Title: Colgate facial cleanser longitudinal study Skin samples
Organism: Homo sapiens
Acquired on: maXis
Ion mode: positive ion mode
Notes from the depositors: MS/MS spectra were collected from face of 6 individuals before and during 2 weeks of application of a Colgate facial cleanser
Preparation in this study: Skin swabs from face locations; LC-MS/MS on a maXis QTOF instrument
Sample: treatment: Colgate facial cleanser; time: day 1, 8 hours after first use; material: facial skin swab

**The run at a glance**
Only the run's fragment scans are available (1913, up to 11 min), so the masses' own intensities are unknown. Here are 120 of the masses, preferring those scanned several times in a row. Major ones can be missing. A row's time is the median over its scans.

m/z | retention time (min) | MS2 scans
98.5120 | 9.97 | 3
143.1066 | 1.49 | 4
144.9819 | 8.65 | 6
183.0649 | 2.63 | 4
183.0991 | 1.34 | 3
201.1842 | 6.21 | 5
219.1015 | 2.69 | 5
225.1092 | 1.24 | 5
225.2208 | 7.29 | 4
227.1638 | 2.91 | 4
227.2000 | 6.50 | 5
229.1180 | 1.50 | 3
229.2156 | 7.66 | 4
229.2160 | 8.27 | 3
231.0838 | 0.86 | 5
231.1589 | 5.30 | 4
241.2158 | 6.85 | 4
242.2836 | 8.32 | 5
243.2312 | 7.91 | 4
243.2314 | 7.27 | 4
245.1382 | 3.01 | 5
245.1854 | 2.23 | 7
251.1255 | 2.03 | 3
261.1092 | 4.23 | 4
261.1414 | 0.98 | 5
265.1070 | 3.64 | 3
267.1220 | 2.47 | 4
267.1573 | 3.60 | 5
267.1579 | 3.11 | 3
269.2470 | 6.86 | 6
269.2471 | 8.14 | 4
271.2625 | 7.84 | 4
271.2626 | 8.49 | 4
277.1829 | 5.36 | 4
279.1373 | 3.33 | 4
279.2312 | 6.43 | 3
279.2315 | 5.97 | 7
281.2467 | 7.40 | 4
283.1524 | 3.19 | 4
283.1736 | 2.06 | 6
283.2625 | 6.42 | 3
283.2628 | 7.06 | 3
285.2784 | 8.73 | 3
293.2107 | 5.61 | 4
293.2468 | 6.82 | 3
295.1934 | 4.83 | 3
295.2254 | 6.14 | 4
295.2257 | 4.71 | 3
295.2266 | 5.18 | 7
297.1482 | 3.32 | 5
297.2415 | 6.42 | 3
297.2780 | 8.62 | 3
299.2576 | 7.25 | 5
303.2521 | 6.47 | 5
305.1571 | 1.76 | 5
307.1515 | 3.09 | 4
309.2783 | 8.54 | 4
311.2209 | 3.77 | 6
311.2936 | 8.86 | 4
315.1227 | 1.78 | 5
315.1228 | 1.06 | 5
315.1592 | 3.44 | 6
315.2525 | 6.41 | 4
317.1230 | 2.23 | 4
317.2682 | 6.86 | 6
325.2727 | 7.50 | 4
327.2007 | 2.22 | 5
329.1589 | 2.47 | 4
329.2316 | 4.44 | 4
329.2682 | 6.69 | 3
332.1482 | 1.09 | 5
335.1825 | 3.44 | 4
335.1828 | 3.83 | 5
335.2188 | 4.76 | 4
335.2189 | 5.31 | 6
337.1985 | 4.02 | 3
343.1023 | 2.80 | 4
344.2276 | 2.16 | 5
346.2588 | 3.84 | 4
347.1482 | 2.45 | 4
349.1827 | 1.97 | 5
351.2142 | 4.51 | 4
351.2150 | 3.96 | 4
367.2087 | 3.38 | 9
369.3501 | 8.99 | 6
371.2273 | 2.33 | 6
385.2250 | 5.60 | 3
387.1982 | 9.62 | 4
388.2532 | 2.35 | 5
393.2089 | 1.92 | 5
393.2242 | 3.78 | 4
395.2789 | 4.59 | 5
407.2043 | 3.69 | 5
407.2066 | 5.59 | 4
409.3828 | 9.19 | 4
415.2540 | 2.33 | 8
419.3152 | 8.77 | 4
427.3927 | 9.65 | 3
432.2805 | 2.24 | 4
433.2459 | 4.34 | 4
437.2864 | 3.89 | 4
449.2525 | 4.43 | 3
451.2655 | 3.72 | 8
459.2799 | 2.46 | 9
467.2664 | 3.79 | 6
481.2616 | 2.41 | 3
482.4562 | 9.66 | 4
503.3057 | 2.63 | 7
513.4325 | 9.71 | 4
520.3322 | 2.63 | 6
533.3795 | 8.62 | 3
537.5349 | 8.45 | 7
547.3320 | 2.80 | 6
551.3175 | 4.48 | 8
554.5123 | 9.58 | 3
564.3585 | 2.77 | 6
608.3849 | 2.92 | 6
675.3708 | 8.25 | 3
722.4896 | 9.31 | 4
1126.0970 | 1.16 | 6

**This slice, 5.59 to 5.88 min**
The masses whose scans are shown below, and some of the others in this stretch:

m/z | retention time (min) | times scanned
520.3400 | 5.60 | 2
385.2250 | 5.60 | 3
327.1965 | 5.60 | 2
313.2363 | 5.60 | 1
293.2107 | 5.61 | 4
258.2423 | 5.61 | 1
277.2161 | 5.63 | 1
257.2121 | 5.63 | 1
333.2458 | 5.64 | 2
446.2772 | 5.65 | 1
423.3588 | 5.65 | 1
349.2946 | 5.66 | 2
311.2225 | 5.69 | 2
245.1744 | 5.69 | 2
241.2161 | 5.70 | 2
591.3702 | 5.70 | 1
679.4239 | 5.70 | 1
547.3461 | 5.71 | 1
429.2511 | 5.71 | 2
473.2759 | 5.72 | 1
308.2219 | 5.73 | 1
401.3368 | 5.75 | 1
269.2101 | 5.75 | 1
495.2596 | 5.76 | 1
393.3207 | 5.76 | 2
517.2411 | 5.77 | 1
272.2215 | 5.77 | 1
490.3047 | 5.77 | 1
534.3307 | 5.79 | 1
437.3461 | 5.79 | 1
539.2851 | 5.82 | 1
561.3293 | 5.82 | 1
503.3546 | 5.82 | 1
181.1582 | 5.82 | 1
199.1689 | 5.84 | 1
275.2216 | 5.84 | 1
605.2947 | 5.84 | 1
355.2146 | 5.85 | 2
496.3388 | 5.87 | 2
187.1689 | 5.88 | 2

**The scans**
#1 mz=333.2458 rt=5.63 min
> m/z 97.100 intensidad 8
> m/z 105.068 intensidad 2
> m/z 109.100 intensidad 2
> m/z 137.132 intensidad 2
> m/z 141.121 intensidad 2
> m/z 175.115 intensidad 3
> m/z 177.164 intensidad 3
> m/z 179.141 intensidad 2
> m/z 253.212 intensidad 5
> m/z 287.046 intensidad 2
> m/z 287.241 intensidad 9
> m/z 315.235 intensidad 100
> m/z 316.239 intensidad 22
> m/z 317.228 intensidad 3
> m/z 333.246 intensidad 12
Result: Best ion formula, uncertain: C18H37O3S+.
Peak formulas, by exact mass:
  m/z 97.100 C7H13+
  m/z 287.241 C17H35OS+ (loss of CH2O2)
  m/z 315.235 C18H35O2S+ (loss of H2O)
  m/z 333.246 C18H37O3S+ precursor
Structure candidates for C18H36O3S [M+H]+, most likely first:
  2-hexadecylsulfinylacetic acid, CCCCCCCCCCCCCCCCS(=O)CC(=O)O (12%)
  none of these (88%)

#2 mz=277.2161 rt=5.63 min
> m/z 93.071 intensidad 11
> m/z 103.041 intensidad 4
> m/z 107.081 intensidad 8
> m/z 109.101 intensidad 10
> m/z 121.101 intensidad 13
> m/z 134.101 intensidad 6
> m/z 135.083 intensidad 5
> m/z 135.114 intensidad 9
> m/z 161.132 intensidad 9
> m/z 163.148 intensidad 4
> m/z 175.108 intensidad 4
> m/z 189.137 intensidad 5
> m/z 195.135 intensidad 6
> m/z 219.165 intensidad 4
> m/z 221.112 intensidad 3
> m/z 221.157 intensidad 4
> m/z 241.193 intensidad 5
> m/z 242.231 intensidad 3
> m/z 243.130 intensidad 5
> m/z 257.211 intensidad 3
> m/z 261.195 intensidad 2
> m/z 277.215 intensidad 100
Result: The ion is C18H29O2+.

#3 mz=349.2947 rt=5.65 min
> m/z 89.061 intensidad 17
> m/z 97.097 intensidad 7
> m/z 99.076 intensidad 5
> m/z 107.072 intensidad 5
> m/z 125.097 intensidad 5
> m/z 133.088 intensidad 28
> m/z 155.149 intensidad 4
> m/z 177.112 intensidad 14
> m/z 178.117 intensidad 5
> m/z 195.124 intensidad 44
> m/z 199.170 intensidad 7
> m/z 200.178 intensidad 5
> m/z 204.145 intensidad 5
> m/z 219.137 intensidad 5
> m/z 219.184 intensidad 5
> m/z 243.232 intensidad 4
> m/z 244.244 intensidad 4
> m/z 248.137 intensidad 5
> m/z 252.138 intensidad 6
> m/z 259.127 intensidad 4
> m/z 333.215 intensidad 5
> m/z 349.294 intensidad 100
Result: The ion is C19H41O5+. This scan alone may not settle the call.

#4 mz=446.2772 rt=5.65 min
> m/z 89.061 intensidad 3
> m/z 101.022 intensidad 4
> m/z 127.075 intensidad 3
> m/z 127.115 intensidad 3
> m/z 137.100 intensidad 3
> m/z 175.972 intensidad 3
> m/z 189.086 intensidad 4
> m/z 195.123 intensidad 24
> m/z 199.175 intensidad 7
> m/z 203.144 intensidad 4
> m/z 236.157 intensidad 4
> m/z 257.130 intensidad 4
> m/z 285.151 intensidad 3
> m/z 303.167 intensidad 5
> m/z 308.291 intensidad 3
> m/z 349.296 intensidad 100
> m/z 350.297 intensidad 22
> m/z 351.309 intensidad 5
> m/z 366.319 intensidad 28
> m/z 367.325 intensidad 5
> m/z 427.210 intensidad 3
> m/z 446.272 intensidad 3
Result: [M+NH4]+ of C19H40O8S; a weak lead is CCCCCCCCCCCOCCOCCOCCOCCOS(=O)(=O)O or something close to it.
Peak formulas, by exact mass:
  m/z 195.123 C8H19O5+
  m/z 349.296 C19H41O5+ (loss of H3NO3S)
  m/z 446.272 C19H44NO8S+ precursor

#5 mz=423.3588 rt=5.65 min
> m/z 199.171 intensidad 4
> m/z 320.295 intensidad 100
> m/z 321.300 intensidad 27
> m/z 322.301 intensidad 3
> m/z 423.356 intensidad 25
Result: [M+H]+ of C25H46N2O3; a weak lead is CCCCCC=CCC=CCCCCCCCC(=O)NCCC[N+](C)(C)CC(=O)[O-] or something close to it.
Peak formulas, by exact mass:
  m/z 320.295 C21H38NO+ (loss of C4H9NO2)
  m/z 423.356 C25H47N2O3+ precursor

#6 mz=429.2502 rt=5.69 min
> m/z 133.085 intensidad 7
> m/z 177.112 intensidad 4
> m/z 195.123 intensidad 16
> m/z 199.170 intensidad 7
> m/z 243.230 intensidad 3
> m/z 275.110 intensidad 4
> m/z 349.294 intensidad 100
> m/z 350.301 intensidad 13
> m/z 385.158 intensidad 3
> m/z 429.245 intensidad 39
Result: Comes out with scan 4, and the two masses fit one molecule, C19H40O8S, as [M+NH4]+ there and [M+H]+ here. [M+H]+ of C19H40O8S; a weak lead is CCCCCCCCCCCOCCOCCOCCOCCOS(=O)(=O)O or something close to it.
Peak formulas, by exact mass:
  m/z 133.085 C6H13O3+
  m/z 177.112 C8H17O4+
  m/z 195.123 C8H19O5+
  m/z 199.170 C12H23O2+
  m/z 349.294 C19H41O5+ (loss of SO3)

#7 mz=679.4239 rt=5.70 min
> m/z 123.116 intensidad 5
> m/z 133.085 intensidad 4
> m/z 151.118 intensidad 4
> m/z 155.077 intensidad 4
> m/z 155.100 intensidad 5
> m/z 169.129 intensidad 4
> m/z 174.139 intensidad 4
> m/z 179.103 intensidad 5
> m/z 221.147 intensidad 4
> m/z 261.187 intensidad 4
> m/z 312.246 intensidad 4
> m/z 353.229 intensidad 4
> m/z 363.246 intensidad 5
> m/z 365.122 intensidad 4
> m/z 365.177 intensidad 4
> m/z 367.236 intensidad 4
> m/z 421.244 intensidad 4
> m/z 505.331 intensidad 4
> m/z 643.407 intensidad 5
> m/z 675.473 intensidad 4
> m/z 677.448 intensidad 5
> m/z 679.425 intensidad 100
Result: Best ion formula, uncertain: C32H64NaO13+. This ion alone may not settle the call.

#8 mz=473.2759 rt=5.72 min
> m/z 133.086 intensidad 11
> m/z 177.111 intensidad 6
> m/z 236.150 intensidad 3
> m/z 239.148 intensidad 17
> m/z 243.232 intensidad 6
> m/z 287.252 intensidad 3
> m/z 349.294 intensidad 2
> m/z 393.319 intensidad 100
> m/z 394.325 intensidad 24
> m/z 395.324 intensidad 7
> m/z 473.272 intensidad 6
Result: Ion C21H45O9S+, likely [M+H]+ of C21H44O9S; structure open. Class: Organic sulfuric acids and derivatives.
Peak formulas, by exact mass:
  m/z 133.086 C6H13O3+
  m/z 177.111 C8H17O4+
  m/z 239.148 C10H23O6+
  m/z 243.232 C15H31O2+
  m/z 393.319 C21H45O6+ (loss of SO3)
  m/z 473.272 C21H45O9S+ precursor
Structure candidates for C21H44O9S [M+H]+, most likely first:
  CCCCCCCCCCCOCCOCCOCCOCCOCCOS(=O)(=O)O (in silico) (20%)
  none of these (80%)

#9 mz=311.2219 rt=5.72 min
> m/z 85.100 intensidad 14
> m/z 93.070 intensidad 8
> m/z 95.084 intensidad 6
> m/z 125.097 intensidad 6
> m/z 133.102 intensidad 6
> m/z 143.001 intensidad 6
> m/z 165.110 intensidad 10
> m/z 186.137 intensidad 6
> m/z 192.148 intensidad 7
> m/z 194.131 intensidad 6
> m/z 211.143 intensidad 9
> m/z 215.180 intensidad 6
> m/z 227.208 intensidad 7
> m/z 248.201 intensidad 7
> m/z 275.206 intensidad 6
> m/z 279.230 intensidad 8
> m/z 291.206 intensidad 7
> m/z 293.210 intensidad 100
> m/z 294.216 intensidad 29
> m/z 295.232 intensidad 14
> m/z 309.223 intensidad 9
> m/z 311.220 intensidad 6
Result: Ion C18H31O4+, likely [M+H]+ of C18H30O4; structure open.
Peak formulas, by exact mass:
  m/z 85.100 C6H13+
  m/z 93.070 C7H9+
  m/z 95.084 C7H11+
  m/z 125.097 C8H13O+ (loss of C10H18O3)
  m/z 133.102 C10H13+ (loss of C8H18O4)
  m/z 165.110 C7H17O4+ (loss of C11H14)
  m/z 215.180 C16H23+
  m/z 293.210 C18H29O3+ (loss of H2O)
  m/z 311.220 C18H31O4+ precursor

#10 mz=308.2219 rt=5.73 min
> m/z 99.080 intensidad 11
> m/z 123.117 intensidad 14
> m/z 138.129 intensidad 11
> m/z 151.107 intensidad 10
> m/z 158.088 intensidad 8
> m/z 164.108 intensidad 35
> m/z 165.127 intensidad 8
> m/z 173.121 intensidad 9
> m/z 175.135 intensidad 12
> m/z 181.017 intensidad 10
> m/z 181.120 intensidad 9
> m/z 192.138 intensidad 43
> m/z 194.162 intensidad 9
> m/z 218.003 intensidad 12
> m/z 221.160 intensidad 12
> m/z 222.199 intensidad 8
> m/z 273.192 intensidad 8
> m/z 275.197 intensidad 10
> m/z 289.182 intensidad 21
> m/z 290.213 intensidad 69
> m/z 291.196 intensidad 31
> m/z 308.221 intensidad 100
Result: Ion C18H30NO3+, likely [M+H]+ of C18H29NO3; structure open.

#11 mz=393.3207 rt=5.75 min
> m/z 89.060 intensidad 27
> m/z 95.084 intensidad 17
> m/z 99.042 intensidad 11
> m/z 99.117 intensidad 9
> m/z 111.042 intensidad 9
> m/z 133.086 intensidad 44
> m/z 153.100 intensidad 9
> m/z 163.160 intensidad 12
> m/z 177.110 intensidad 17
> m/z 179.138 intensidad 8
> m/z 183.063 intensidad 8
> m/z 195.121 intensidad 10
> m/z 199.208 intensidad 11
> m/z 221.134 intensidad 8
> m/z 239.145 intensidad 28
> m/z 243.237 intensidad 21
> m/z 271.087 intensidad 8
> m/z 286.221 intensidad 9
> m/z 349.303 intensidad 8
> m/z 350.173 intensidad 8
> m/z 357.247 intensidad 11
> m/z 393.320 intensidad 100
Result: Ion C21H45O6+, likely [M+H]+ of C21H44O6; structure open.

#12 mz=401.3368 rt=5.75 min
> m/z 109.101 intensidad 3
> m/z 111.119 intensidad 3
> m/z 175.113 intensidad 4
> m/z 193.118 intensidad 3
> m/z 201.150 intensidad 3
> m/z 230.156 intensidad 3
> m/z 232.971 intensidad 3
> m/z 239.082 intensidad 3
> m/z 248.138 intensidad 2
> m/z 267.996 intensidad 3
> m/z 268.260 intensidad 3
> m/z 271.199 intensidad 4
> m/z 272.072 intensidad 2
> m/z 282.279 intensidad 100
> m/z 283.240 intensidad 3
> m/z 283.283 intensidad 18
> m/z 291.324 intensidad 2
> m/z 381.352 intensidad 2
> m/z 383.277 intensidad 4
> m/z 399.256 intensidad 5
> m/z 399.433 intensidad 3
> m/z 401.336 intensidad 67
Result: Best ion formula, uncertain: C22H45N2O4+.
Peak formulas, by exact mass:
  m/z 282.279 C18H36NO+ (loss of C4H9NO3)
  m/z 401.336 C22H45N2O4+ precursor
Structure candidates for C22H44N2O4 [M+H]+, most likely first:
  CCCCCCCCCCCCCCCC(=O)NCCN(CCO)CC(=O)O (38%)
  none of these (62%)

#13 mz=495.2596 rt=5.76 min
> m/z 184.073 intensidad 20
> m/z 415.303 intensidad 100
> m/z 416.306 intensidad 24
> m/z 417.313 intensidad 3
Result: Elutes with scan 8, and together they fit one molecule, C21H44O9S, as [M+H]+ there and [M+Na]+ here. So this ion is probably C21H44NaO9S+.
Peak formulas, by exact mass:
  m/z 415.303 C21H44NaO6+ (loss of SO3)

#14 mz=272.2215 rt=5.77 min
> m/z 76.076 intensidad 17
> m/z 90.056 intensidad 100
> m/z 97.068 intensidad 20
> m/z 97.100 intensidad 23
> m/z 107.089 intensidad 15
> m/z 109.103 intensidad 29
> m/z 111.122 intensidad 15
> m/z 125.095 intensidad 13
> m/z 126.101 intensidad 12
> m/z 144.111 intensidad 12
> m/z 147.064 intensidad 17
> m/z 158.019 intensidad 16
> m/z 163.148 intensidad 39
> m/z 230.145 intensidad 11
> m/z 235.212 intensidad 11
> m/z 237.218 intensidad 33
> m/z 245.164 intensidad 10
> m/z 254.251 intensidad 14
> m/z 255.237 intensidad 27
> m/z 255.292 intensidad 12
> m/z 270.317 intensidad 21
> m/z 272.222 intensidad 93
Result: Ion C15H30NO3+, likely [M+H]+ of C15H29NO3; structure open.

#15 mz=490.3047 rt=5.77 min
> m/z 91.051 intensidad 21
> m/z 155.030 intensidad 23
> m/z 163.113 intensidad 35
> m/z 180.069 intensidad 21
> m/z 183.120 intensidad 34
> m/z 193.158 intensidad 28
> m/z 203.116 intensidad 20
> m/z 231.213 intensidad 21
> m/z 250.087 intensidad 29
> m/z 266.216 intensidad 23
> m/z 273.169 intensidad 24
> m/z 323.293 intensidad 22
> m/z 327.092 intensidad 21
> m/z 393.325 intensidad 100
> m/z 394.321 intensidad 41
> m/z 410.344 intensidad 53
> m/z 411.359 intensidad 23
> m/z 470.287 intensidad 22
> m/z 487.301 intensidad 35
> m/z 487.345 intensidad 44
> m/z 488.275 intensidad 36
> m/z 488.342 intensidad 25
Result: Comes out with scan 8, and the two masses fit one molecule, C21H44O9S, as [M+H]+ there and [M+NH4]+ here. That would make the ion C21H48NO9S+.

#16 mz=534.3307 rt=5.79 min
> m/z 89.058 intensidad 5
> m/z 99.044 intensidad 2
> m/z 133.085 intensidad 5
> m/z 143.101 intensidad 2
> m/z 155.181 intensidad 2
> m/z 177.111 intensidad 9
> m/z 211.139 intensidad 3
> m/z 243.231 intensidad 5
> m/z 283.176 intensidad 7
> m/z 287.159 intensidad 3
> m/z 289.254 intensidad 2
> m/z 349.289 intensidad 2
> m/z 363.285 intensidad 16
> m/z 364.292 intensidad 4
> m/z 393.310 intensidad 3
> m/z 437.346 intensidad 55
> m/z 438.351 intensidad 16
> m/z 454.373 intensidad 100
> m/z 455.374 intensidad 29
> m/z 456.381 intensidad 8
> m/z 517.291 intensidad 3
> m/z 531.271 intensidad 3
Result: Ion C23H52NO10S+, likely [M+NH4]+ of C23H48O10S; structure open.

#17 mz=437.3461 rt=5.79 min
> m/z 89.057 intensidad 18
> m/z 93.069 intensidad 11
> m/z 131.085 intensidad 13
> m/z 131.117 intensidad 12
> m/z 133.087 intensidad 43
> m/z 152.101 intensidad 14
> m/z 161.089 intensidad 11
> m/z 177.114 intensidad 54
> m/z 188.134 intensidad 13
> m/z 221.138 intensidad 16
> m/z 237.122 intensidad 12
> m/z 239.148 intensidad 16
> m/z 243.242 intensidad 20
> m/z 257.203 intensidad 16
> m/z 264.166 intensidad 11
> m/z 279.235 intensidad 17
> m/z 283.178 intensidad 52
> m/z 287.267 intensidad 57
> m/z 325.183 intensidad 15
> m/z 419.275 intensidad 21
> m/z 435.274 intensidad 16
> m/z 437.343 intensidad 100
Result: Best ion formula, uncertain: C23H49O7+. Much of the strong signal is not assigned to this ion.

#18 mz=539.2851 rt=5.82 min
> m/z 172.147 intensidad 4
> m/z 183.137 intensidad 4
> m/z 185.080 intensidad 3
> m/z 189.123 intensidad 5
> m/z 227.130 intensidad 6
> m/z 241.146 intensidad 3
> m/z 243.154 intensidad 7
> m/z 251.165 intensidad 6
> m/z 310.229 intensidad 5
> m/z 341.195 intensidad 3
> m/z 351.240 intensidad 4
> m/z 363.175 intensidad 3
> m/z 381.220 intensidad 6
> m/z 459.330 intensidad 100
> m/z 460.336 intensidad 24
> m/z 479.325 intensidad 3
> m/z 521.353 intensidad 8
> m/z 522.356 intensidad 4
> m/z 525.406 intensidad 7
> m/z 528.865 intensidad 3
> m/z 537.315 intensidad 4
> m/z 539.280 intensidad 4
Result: Elutes with scan 16, and the two masses fit one molecule, C23H48O10S, as [M+NH4]+ there and [M+Na]+ here. That would make the ion C23H48NaO10S+.
Peak formulas, by exact mass:
  m/z 183.137 C11H19O2+
  m/z 243.154 C11H24NaO4+
  m/z 459.330 C23H48NaO7+ (loss of SO3)
  m/z 539.280 C23H48NaO10S+ precursor

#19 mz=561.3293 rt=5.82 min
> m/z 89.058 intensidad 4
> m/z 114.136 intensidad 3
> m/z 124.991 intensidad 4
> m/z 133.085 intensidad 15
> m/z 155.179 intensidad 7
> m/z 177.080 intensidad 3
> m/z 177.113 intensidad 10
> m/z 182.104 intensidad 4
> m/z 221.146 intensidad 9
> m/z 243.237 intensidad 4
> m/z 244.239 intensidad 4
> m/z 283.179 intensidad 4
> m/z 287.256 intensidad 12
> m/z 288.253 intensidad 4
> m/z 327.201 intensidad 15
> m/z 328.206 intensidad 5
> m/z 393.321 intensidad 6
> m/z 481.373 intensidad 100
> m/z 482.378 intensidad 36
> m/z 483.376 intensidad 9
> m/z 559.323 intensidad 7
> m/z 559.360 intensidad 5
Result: Likely CCCCCCCCCCCOCCOCCOCCOCCOCCOCCOCCOS(=O)(=O)O or a close isomer (C25H52O11S, [M+H]+).
Peak formulas, by exact mass:
  m/z 133.085 C6H13O3+
  m/z 155.179 C11H23+
  m/z 177.113 C8H17O4+
  m/z 287.256 C17H35O3+
  m/z 327.201 C14H31O8+
  m/z 393.321 C21H45O6+ (loss of C4H8O5S)
  m/z 481.373 C25H53O8+ (loss of SO3)

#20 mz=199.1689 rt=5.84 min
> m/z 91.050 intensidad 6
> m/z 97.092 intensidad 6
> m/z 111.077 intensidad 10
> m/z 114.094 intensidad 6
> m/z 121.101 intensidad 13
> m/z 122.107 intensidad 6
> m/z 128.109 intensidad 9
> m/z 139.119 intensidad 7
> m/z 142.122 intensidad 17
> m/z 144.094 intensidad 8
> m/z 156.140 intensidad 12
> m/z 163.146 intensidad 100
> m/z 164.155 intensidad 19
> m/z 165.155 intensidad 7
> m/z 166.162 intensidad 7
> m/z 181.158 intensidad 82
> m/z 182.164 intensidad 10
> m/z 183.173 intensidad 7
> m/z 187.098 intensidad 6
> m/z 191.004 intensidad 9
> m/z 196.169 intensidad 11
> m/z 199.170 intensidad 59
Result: The ion is C12H23O2+.

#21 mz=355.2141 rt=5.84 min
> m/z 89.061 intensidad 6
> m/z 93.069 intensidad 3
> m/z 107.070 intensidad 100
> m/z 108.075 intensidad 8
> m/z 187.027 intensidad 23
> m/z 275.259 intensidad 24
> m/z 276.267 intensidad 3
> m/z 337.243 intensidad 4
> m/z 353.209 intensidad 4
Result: Likely 2-(2-dodecoxyethoxy)ethyl hydrogen sulfate, CCCCCCCCCCCCOCCOCCOS(=O)(=O)O or a close isomer (C16H34O6S, [M+H]+). Class: Organic sulfuric acids and derivatives.
Peak formulas, by exact mass:
  m/z 89.061 C4H9O2+
  m/z 107.070 C4H11O3+
  m/z 187.027 C4H11O6S+ (loss of C12H24)
  m/z 275.259 C16H35O3+ (loss of SO3)

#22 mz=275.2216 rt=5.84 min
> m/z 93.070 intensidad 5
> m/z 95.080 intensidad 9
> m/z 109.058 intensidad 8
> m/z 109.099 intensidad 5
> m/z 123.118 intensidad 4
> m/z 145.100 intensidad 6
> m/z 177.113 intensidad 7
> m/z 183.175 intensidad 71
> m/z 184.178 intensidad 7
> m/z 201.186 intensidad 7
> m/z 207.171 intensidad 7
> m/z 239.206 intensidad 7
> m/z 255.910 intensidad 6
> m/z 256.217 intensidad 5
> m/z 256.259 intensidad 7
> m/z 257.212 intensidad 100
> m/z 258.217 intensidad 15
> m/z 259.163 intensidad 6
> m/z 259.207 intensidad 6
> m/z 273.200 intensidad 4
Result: [M+H]+ of MG 12:0, C15H30O4. This scan alone may not settle the call.
Peak formulas, by exact mass:
  m/z 93.070 C7H9+
  m/z 145.100 C11H13+
  m/z 183.175 C12H23O+ (loss of C3H8O3)
  m/z 201.186 C12H25O2+ (loss of C3H6O2)
  m/z 257.212 C15H29O3+ (loss of H2O)

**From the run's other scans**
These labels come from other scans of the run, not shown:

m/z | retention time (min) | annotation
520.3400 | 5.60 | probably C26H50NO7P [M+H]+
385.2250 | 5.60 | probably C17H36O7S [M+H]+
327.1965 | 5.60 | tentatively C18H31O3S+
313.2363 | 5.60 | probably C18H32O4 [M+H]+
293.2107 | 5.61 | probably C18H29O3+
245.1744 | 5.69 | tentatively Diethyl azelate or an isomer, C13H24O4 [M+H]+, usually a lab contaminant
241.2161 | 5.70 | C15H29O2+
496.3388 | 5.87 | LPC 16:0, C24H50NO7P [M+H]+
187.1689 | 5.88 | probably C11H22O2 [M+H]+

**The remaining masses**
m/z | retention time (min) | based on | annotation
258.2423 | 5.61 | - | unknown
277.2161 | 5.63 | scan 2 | probably C18H29O2+
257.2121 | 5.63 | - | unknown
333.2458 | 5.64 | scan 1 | tentatively C18H37O3S+
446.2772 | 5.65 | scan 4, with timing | probably [M+NH4]+ of the molecule that gives 429.2511 (tentatively CCCCCCCCCCCOCCOCCOCCOCCOS(=O)(=O)O or an isomer), usually a lab contaminant
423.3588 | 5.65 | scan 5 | tentatively CCCCCC=CCC=CCCCCCCCC(=O)NCCC[N+](C)(C)CC(=O)[O-] or an isomer, C25H46N2O3 [M+H]+
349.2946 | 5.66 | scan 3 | probably C19H41O5+
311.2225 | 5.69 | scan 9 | probably C18H30O4 [M+H]+
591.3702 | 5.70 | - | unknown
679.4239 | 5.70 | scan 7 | tentatively C32H64NaO13+
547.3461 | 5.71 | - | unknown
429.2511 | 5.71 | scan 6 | tentatively CCCCCCCCCCCOCCOCCOCCOCCOS(=O)(=O)O or an isomer, C19H40O8S [M+H]+, usually a lab contaminant
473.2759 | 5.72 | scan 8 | probably C21H44O9S [M+H]+
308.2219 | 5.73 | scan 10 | probably C18H29NO3 [M+H]+
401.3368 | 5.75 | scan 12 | tentatively C22H45N2O4+
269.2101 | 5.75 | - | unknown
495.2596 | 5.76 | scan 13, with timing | probably [M+Na]+ of the molecule that gives 473.2759 (C21H44O9S)
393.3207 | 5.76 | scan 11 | probably C21H44O6 [M+H]+
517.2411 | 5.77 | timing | probably [M+2Na-H]+ of the molecule that gives 473.2759 (C21H44O9S)
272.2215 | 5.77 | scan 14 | probably C15H29NO3 [M+H]+
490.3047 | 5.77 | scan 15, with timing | probably [M+NH4]+ of the molecule that gives 473.2759 (C21H44O9S)
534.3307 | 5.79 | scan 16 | probably C23H48O10S [M+NH4]+
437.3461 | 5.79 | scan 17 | tentatively C23H49O7+ (the spectrum may be mixed)
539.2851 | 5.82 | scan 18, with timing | probably [M+Na]+ of the molecule that gives 534.3307 (C23H48O10S)
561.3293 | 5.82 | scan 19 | likely CCCCCCCCCCCOCCOCCOCCOCCOCCOCCOCCOS(=O)(=O)O or an isomer, C25H52O11S [M+H]+, usually a lab contaminant
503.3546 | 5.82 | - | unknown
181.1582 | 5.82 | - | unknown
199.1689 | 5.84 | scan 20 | probably C12H23O2+
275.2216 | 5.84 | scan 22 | likely MG 12:0, C15H30O4 [M+H]+
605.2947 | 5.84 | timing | probably [M+2Na-H]+ of the molecule that gives 561.3293 (likely CCCCCCCCCCCOCCOCCOCCOCCOCCOCCOCCOS(=O)(=O)O or an isomer), usually a lab contaminant
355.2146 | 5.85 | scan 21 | likely 2-(2-dodecoxyethoxy)ethyl hydrogen sulfate or an isomer, C16H34O6S [M+H]+, usually a lab contaminant

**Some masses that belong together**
- At 5.71 min, 2 masses probably come from one molecule, tentatively CCCCCCCCCCCOCCOCCOCCOCCOS(=O)(=O)O or an isomer (C19H40O8S), usually a lab contaminant: 429.2511 [M+H]+ and 446.2772 [M+NH4]+.
- At 5.72 min, 4 masses probably come from one molecule, C21H44O9S: 473.2759 [M+H]+, 495.2596 [M+Na]+, 490.3047 [M+NH4]+ and 517.2411 [M+2Na-H]+.
- At 5.79 min, 2 masses probably come from one molecule, C23H48O10S: 534.3307 [M+NH4]+ and 539.2851 [M+Na]+.
- At 5.82 min, 2 masses probably come from one molecule, likely CCCCCCCCCCCOCCOCCOCCOCCOCCOCCOCCOS(=O)(=O)O or an isomer (C25H52O11S), usually a lab contaminant: 561.3293 [M+H]+ and 605.2947 [M+2Na-H]+.